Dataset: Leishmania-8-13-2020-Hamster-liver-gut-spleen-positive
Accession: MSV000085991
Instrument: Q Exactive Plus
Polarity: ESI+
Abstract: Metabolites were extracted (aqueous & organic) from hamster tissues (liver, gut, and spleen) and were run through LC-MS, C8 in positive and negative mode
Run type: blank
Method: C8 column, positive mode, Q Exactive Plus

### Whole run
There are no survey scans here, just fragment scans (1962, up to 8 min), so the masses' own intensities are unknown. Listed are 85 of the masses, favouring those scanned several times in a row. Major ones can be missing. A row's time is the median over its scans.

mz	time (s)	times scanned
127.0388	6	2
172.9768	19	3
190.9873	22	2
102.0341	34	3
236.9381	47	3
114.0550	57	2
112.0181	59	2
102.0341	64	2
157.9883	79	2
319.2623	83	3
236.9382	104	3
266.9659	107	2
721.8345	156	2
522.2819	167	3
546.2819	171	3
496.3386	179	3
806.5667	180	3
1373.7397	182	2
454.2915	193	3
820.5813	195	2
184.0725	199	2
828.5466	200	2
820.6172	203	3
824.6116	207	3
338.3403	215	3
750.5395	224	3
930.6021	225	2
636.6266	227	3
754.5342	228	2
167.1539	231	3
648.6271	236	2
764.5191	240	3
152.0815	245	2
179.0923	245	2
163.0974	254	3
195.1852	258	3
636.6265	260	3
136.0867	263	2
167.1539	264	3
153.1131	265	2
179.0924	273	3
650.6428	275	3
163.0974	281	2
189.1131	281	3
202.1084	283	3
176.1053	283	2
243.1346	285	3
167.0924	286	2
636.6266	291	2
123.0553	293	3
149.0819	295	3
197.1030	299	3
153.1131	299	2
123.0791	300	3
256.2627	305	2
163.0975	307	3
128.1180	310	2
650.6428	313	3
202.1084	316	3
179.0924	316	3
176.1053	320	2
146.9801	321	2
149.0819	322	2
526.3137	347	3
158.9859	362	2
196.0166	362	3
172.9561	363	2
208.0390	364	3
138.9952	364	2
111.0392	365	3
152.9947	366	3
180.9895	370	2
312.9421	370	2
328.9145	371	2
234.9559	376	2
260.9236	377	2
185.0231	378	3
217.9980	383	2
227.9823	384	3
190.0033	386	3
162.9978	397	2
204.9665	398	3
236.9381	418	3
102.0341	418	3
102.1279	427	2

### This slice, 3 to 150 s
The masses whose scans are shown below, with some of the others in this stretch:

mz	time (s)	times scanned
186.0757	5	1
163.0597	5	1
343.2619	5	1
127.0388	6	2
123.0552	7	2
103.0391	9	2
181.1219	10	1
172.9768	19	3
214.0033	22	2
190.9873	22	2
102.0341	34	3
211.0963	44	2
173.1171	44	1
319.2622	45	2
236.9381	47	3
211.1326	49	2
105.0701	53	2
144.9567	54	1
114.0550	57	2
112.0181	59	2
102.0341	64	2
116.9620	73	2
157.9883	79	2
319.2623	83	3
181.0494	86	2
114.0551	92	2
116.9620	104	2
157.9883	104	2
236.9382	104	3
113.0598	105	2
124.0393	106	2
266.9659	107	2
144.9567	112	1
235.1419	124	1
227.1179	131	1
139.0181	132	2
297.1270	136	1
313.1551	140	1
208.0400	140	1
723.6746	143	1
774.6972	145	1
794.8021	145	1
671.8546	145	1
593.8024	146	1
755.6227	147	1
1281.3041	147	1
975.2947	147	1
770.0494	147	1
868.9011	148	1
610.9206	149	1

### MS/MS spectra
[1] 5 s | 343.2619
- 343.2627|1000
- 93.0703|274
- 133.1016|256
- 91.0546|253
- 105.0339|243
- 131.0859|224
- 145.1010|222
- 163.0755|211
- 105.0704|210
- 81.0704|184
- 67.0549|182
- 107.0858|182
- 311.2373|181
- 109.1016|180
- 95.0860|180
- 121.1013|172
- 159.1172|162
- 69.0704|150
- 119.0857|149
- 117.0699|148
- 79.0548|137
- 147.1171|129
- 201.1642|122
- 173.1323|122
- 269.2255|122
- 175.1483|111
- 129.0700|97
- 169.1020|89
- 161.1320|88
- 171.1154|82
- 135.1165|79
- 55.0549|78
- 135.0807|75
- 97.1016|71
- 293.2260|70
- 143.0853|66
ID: The ion is C23H35O2+. Class: Fatty Acyls.
Fragment ions:
  55.0549 = C4H7+
  67.0549 = C5H7+
  69.0704 = C5H9+
  79.0548 = C6H7+
  81.0704 = C6H9+
  91.0546 = C7H7+
  93.0703 = C7H9+
  95.0860 = C7H11+
  97.1016 = C7H13+
  105.0339 = C7H5O+
  105.0704 = C8H9+
  107.0858 = C8H11+
  109.1016 = C8H13+
  117.0699 = C9H9+
  119.0857 = C9H11+
  121.1013 = C9H13+
  129.0700 = C10H9+
  131.0859 = C10H11+
  133.1016 = C10H13+
  135.0807 = C9H11O+
  135.1165 = C10H15+
  143.0853 = C11H11+
  145.1010 = C11H13+
  147.1171 = C11H15+
  159.1172 = C12H15+
  161.1320 = C12H17+
  163.0755 = C10H11O2+
  169.1020 = C13H13+
  173.1323 = C13H17+
  175.1483 = C13H19+
  201.1642 = C15H21+
  293.2260 = C22H29+
  311.2373 = C22H31O+ (loss of CH4O)
  343.2627 = C23H35O2+ (precursor)

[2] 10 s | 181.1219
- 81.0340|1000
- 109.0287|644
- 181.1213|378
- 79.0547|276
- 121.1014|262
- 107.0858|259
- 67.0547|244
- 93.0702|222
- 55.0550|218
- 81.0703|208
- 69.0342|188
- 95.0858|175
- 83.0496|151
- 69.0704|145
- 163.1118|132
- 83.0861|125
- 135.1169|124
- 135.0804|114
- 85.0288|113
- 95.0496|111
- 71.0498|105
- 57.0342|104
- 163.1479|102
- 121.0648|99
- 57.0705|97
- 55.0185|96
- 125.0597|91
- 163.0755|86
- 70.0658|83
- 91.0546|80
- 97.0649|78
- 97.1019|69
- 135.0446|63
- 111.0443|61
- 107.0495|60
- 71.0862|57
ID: The ion is C11H17O2+.
Fragment ions:
  55.0185 = C3H3O+
  55.0550 = C4H7+
  57.0342 = C3H5O+
  57.0705 = C4H9+
  67.0547 = C5H7+
  69.0342 = C4H5O+
  69.0704 = C5H9+
  71.0498 = C4H7O+
  71.0862 = C5H11+
  79.0547 = C6H7+
  81.0340 = C5H5O+
  81.0703 = C6H9+
  83.0496 = C5H7O+ (loss of C6H10O)
  83.0861 = C6H11+ (loss of C5H6O2)
  85.0288 = C4H5O2+ (loss of C7H12)
  91.0546 = C7H7+ (loss of C4H10O2)
  93.0702 = C7H9+ (loss of C4H8O2)
  95.0496 = C6H7O+ (loss of C5H10O)
  95.0858 = C7H11+ (loss of C4H6O2)
  97.0649 = C6H9O+ (loss of C5H8O)
  97.1019 = C7H13+ (loss of C4H4O2)
  107.0495 = C7H7O+ (loss of C4H10O)
  107.0858 = C8H11+ (loss of C3H6O2)
  109.0287 = C6H5O2+ (loss of C5H12)
  111.0443 = C6H7O2+ (loss of C5H10)
  121.0648 = C8H9O+ (loss of C3H8O)
  121.1014 = C9H13+ (loss of C2H4O2)
  125.0597 = C7H9O2+ (loss of C4H8)
  135.0804 = C9H11O+ (loss of C2H6O)
  135.1169 = C10H15+ (loss of CH2O2)
  163.1118 = C11H15O+ (loss of H2O)
  181.1213 = C11H17O2+ (precursor)

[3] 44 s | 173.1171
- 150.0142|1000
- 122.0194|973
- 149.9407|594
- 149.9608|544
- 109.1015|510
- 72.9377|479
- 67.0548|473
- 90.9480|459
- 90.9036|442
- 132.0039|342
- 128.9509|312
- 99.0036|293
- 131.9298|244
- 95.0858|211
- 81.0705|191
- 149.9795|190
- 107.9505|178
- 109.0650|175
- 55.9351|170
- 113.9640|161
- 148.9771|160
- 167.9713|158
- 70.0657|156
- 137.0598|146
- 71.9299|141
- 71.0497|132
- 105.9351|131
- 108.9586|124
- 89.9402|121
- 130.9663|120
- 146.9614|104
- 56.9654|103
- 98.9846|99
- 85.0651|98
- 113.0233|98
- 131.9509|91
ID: Precursor loses CH2O2 + H2O to 109.1015. Low-mass fragments fit 109.1015 C8H13+, 95.0858 C7H11+, 85.0651 C5H9O+, 81.0705 C6H9+, 71.0497 C4H7O+, 67.0548 C5H7+.

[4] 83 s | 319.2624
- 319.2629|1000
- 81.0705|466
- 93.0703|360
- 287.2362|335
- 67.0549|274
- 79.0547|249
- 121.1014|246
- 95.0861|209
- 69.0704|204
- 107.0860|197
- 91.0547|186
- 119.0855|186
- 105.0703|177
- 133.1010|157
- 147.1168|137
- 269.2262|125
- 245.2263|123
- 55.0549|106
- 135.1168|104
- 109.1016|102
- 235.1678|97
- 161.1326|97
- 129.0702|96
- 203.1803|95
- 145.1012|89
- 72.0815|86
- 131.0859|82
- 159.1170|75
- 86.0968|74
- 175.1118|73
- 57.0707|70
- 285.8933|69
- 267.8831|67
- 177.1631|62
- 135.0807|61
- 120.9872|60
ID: Level 4: C21H34O2 | [M+H]+.
Fragment ions:
  55.0549 = C4H7+
  57.0707 = C4H9+
  67.0549 = C5H7+
  69.0704 = C5H9+
  79.0547 = C6H7+
  81.0705 = C6H9+
  91.0547 = C7H7+
  93.0703 = C7H9+
  95.0861 = C7H11+
  105.0703 = C8H9+
  107.0860 = C8H11+
  109.1016 = C8H13+
  119.0855 = C9H11+
  121.1014 = C9H13+
  129.0702 = C10H9+
  131.0859 = C10H11+
  133.1010 = C10H13+
  135.0807 = C9H11O+
  135.1168 = C10H15+
  145.1012 = C11H13+
  147.1168 = C11H15+
  159.1170 = C12H15+
  161.1326 = C12H17+
  175.1118 = C12H15O+
  203.1803 = C15H23+
  245.2263 = C18H29+ (loss of C3H6O2)
  269.2262 = C20H29+
  287.2362 = C20H31O+ (loss of CH4O)
  319.2629 = C21H35O2+ (precursor)

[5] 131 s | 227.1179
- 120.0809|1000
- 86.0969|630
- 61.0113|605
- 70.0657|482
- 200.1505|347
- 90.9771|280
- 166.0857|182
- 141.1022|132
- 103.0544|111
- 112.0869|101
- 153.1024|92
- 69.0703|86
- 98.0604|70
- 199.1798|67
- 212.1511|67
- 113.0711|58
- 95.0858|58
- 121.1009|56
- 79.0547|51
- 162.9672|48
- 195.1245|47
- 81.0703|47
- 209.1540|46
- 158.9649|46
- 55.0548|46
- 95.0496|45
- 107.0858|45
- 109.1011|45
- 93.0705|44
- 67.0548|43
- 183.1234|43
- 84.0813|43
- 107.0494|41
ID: Low-mass fragments fit 121.1009 C9H13+, 120.0809 C8H10N+, 103.0544 C8H7+, 95.0858 C7H11+, 86.0969 C5H12N+, 79.0547 C6H7+, 70.0657 C4H8N+.

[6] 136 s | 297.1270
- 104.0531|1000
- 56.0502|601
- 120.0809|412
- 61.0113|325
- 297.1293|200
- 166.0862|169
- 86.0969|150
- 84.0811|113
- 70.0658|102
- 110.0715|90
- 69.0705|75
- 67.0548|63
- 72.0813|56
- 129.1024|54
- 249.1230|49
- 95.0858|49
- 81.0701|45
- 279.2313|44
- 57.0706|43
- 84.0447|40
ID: C14H20N2O3S, [M+H]+: H-Met-Phe-OH or an isomer (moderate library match). CSCCC(N)C(=O)NC(Cc1ccccc1)C(=O)O. (Organic acids and derivatives > Carboxylic acids and derivatives).
Fragment ions:
  56.0502 = C3H6N+
  61.0113 = C2H5S+
  70.0658 = C4H8N+
  72.0813 = C4H10N+
  84.0447 = C4H6NO+
  84.0811 = C5H10N+
  86.0969 = C5H12N+
  95.0858 = C7H11+
  104.0531 = C4H10NS+
  120.0809 = C8H10N+
  166.0862 = C9H12NO2+
  249.1230 = C13H17N2O3+ (loss of CH4S)
  297.1293 = C14H21N2O3S+ (precursor)

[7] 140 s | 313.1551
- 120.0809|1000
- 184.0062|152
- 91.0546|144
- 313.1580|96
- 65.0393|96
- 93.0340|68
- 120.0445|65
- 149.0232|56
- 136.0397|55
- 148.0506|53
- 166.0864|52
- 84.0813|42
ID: [M+H]+ of C18H20N2O3; probably Phe-Phe, NC(Cc1ccccc1)C(=O)NC(Cc1ccccc1)C(=O)O or a near isomer. Class: Carboxylic acids and derivatives.
Fragment ions:
  65.0393 = C5H5+
  84.0813 = C5H10N+
  91.0546 = C7H7+
  93.0340 = C6H5O+
  120.0445 = C7H6NO+
  120.0809 = C8H10N+
  136.0397 = C7H6NO2+
  149.0232 = C8H5O3+
  166.0864 = C9H12NO2+
  313.1580 = C18H21N2O3+ (precursor)

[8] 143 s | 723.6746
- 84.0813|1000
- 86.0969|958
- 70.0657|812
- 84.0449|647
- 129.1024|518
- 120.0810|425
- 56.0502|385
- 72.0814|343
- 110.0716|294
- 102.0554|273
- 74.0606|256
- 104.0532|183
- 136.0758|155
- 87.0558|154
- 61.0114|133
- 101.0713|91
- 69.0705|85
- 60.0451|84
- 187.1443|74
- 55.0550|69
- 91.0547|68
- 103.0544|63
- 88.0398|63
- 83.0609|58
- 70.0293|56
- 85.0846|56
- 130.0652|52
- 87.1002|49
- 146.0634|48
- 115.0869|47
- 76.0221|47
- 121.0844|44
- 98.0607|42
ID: Candidate ion formulas, none certain: C48H87N2O2+ 0.74. Under C48H87N2O2+: fragment formulas: 187.1443 C9H19N2O2+, 136.0758 C8H10NO+, 130.0652 C9H8N+, 129.1024 C6H13N2O+, 120.0810 C8H10N+, 115.0869 C5H11N2O+, 103.0544 C8H7+, 102.0554 C4H8NO2+, 101.0713 C4H9N2O+, 98.0607 C5H8NO+, 91.0547 C7H7+, 88.0398 C3H6NO2+, 87.0558 C3H7N2O+, 86.0969 C5H12N+, 84.0813 C5H10N+, 84.0449 C4H6NO+, 83.0609 C4H7N2+, 74.0606 C3H8NO+, 72.0814 C4H10N+, 70.0657 C4H8N+, 70.0293 C3H4NO+, 69.0705 C5H9+, 60.0451 C2H6NO+, 56.0502 C3H6N+, 55.0550 C4H7+.

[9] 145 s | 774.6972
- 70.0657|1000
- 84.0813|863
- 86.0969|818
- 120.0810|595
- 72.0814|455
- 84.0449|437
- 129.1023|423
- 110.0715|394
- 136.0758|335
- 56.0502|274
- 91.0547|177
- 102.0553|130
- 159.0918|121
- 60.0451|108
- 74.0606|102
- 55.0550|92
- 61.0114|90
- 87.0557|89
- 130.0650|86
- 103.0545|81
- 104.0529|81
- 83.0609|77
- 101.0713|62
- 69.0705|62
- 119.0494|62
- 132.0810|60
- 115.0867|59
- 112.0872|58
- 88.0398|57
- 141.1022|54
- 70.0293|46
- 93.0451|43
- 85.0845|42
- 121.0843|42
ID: Low-mass fragments fit 159.0918 C10H11N2+, 132.0810 C9H10N+, 130.0650 C9H8N+, 120.0810 C8H10N+, 115.0867 C5H11N2O+, 112.0872 C5H10N3+, 110.0715 C5H8N3+, 103.0545 C8H7+, 102.0553 C4H8NO2+, 101.0713 C4H9N2O+, 91.0547 C7H7+, 88.0398 C3H6NO2+, 87.0557 C3H7N2O+, 86.0969 C5H12N+, 84.0813 C5H10N+, 84.0449 C4H6NO+, 83.0609 C4H7N2+, 74.0606 C3H8NO+, 72.0814 C4H10N+, 70.0657 C4H8N+, 69.0705 C5H9+, 60.0451 C2H6NO+, 56.0502 C3H6N+, 55.0550 C4H7+.

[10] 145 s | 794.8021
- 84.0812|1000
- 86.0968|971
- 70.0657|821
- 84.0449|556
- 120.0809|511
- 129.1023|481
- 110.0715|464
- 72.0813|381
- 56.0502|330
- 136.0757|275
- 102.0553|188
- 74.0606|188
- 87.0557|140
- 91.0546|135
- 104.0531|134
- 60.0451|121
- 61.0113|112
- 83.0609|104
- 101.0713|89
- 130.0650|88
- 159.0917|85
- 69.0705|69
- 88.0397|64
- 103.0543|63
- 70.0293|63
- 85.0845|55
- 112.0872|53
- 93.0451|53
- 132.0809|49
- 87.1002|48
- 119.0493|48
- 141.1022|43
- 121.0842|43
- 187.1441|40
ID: Low-mass fragments fit 159.0917 C10H11N2+, 130.0650 C9H8N+, 120.0809 C8H10N+, 112.0872 C5H10N3+, 110.0715 C5H8N3+, 103.0543 C8H7+, 102.0553 C4H8NO2+, 101.0713 C4H9N2O+, 93.0451 C5H5N2+, 91.0546 C7H7+, 88.0397 C3H6NO2+, 87.0557 C3H7N2O+, 86.0968 C5H12N+, 84.0812 C5H10N+, 84.0449 C4H6NO+, 83.0609 C4H7N2+, 74.0606 C3H8NO+, 72.0813 C4H10N+, 70.0657 C4H8N+, 70.0293 C3H4NO+, 69.0705 C5H9+, 60.0451 C2H6NO+, 56.0502 C3H6N+.

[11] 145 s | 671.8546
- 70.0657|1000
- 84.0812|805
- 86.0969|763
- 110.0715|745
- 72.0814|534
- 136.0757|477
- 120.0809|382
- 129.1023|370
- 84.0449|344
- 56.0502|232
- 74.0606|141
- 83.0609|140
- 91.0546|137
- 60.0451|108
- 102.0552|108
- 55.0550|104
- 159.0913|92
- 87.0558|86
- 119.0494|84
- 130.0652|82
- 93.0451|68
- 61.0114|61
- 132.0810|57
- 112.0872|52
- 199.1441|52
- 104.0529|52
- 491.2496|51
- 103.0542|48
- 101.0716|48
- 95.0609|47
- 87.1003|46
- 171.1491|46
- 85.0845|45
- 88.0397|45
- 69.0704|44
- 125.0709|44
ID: Low-mass fragments fit 159.0913 C10H11N2+, 132.0810 C9H10N+, 130.0652 C9H8N+, 120.0809 C8H10N+, 112.0872 C5H10N3+, 110.0715 C5H8N3+, 102.0552 C4H8NO2+, 93.0451 C5H5N2+, 91.0546 C7H7+, 87.0558 C3H7N2O+, 86.0969 C5H12N+, 84.0812 C5H10N+, 84.0449 C4H6NO+, 83.0609 C4H7N2+, 74.0606 C3H8NO+, 72.0814 C4H10N+, 70.0657 C4H8N+, 60.0451 C2H6NO+, 56.0502 C3H6N+, 55.0550 C4H7+.

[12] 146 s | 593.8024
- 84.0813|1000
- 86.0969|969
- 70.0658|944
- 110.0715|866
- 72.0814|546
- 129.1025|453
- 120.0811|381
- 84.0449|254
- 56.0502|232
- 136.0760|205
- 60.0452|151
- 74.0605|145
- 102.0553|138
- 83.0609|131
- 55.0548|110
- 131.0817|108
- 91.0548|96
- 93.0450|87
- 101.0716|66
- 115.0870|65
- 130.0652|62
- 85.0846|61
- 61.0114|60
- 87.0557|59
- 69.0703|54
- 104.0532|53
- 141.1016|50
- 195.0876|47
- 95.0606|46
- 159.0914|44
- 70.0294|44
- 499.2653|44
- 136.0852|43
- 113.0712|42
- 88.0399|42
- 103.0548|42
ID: Low-mass fragments fit 136.0760 C8H10NO+, 131.0817 C5H11N2O2+, 130.0652 C9H8N+, 120.0811 C8H10N+, 115.0870 C5H11N2O+, 110.0715 C5H8N3+, 102.0553 C4H8NO2+, 101.0716 C4H9N2O+, 93.0450 C5H5N2+, 91.0548 C7H7+, 87.0557 C3H7N2O+, 86.0969 C5H12N+, 84.0813 C5H10N+, 84.0449 C4H6NO+, 83.0609 C4H7N2+, 74.0605 C3H8NO+, 72.0814 C4H10N+, 70.0658 C4H8N+, 69.0703 C5H9+, 60.0452 C2H6NO+, 56.0502 C3H6N+, 55.0548 C4H7+.

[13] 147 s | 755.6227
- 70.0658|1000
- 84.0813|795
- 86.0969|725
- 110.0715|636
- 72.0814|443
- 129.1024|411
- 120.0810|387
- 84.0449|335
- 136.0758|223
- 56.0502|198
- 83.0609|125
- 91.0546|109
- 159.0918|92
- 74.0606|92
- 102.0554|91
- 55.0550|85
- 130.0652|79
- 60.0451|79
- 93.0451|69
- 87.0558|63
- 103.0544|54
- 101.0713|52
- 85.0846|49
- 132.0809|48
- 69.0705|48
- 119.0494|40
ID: Low-mass fragments fit 159.0918 C10H11N2+, 130.0652 C9H8N+, 120.0810 C8H10N+, 110.0715 C5H8N3+, 103.0544 C8H7+, 102.0554 C4H8NO2+, 101.0713 C4H9N2O+, 93.0451 C5H5N2+, 91.0546 C7H7+, 87.0558 C3H7N2O+, 86.0969 C5H12N+, 84.0813 C5H10N+, 84.0449 C4H6NO+, 83.0609 C4H7N2+, 74.0606 C3H8NO+, 72.0814 C4H10N+, 70.0658 C4H8N+, 60.0451 C2H6NO+, 56.0502 C3H6N+, 55.0550 C4H7+. Candidate ion formulas, none certain: C42H83N4O7+ 0.09.

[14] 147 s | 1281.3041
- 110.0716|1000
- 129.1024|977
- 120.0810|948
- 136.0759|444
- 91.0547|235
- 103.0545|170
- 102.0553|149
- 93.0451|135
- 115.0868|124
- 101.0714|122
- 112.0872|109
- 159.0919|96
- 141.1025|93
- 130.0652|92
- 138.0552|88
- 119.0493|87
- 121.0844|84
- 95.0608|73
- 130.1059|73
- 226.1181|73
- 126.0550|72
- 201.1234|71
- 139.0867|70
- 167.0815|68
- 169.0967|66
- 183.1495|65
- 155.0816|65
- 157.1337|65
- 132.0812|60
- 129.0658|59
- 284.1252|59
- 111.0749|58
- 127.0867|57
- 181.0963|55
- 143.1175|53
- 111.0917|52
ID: Low-mass fragments fit 159.0919 C10H11N2+, 132.0812 C9H10N+, 130.0652 C9H8N+, 129.0658 C5H9N2O2+, 120.0810 C8H10N+, 115.0868 C5H11N2O+, 112.0872 C5H10N3+, 111.0917 C6H11N2+, 110.0716 C5H8N3+, 103.0545 C8H7+, 102.0553 C4H8NO2+, 101.0714 C4H9N2O+, 95.0608 C5H7N2+, 93.0451 C5H5N2+, 91.0547 C7H7+.

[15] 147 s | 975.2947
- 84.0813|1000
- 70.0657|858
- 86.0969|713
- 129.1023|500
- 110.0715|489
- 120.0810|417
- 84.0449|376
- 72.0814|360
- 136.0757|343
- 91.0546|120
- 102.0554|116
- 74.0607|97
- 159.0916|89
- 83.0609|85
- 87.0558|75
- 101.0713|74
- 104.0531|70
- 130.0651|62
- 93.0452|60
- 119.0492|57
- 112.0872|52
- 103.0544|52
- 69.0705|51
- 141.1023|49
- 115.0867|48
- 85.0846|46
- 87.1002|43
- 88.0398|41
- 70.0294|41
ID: Low-mass fragments fit 159.0916 C10H11N2+, 130.0651 C9H8N+, 120.0810 C8H10N+, 112.0872 C5H10N3+, 110.0715 C5H8N3+, 103.0544 C8H7+, 102.0554 C4H8NO2+, 101.0713 C4H9N2O+, 93.0452 C5H5N2+, 91.0546 C7H7+, 87.0558 C3H7N2O+, 86.0969 C5H12N+, 84.0813 C5H10N+, 84.0449 C4H6NO+, 83.0609 C4H7N2+, 74.0607 C3H8NO+, 72.0814 C4H10N+, 70.0657 C4H8N+, 69.0705 C5H9+.

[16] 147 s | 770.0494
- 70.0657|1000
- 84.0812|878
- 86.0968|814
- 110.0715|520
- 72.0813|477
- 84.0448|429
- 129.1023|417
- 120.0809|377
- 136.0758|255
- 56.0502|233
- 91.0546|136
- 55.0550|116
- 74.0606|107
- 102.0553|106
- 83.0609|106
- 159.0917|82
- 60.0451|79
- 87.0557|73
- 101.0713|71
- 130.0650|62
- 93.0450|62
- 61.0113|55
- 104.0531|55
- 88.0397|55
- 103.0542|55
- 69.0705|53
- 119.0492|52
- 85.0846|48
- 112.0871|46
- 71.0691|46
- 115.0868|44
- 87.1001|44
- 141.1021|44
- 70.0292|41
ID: Low-mass fragments fit 159.0917 C10H11N2+, 130.0650 C9H8N+, 120.0809 C8H10N+, 110.0715 C5H8N3+, 103.0542 C8H7+, 102.0553 C4H8NO2+, 101.0713 C4H9N2O+, 93.0450 C5H5N2+, 91.0546 C7H7+, 88.0397 C3H6NO2+, 87.0557 C3H7N2O+, 86.0968 C5H12N+, 84.0812 C5H10N+, 84.0448 C4H6NO+, 83.0609 C4H7N2+, 74.0606 C3H8NO+, 72.0813 C4H10N+, 70.0657 C4H8N+, 69.0705 C5H9+, 60.0451 C2H6NO+, 56.0502 C3H6N+, 55.0550 C4H7+.

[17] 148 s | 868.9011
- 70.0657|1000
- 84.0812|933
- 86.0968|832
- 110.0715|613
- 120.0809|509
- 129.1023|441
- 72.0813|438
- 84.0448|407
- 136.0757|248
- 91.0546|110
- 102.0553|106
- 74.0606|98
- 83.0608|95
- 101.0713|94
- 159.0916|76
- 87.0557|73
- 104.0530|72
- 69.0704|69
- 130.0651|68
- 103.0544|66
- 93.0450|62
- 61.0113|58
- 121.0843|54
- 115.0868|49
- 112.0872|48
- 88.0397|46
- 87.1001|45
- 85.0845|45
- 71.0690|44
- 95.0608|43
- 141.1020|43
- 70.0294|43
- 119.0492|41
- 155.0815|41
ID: Low-mass fragments fit 159.0916 C10H11N2+, 130.0651 C9H8N+, 120.0809 C8H10N+, 110.0715 C5H8N3+, 103.0544 C8H7+, 102.0553 C4H8NO2+, 101.0713 C4H9N2O+, 93.0450 C5H5N2+, 91.0546 C7H7+, 87.0557 C3H7N2O+, 86.0968 C5H12N+, 84.0812 C5H10N+, 84.0448 C4H6NO+, 83.0608 C4H7N2+, 74.0606 C3H8NO+, 72.0813 C4H10N+, 70.0657 C4H8N+, 69.0704 C5H9+.

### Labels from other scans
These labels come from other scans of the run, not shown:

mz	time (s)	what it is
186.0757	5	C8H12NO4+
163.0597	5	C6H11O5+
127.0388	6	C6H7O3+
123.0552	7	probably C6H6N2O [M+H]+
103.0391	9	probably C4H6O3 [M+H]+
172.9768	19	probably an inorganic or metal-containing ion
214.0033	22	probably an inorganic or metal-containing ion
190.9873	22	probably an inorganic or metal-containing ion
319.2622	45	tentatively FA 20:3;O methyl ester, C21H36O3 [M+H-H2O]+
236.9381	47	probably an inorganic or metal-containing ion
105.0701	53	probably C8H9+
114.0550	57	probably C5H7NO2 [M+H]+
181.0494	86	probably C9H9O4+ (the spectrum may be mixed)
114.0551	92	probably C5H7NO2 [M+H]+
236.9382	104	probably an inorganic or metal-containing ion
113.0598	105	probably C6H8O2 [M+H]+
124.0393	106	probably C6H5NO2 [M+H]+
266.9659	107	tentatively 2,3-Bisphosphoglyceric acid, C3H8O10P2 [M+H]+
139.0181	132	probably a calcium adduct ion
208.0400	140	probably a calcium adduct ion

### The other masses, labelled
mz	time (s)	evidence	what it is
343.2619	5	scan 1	C23H35O2+
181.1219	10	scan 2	C11H17O2+
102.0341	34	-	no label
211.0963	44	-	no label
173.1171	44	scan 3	no label
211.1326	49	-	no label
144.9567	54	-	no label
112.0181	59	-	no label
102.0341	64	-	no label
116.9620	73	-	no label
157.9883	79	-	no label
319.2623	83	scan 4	probably C21H34O2 [M+H]+
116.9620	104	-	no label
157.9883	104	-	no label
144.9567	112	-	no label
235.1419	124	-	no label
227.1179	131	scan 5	no label
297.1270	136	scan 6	tentatively H-Met-Phe-OH or an isomer, C14H20N2O3S [M+H]+
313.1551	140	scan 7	likely Phe-Phe or an isomer, C18H20N2O3 [M+H]+
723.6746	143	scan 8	no label
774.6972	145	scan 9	no label
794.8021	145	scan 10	no label
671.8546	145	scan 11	no label
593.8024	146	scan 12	no label
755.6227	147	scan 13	no label
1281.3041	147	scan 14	no label
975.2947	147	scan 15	no label
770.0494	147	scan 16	no label
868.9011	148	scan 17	no label
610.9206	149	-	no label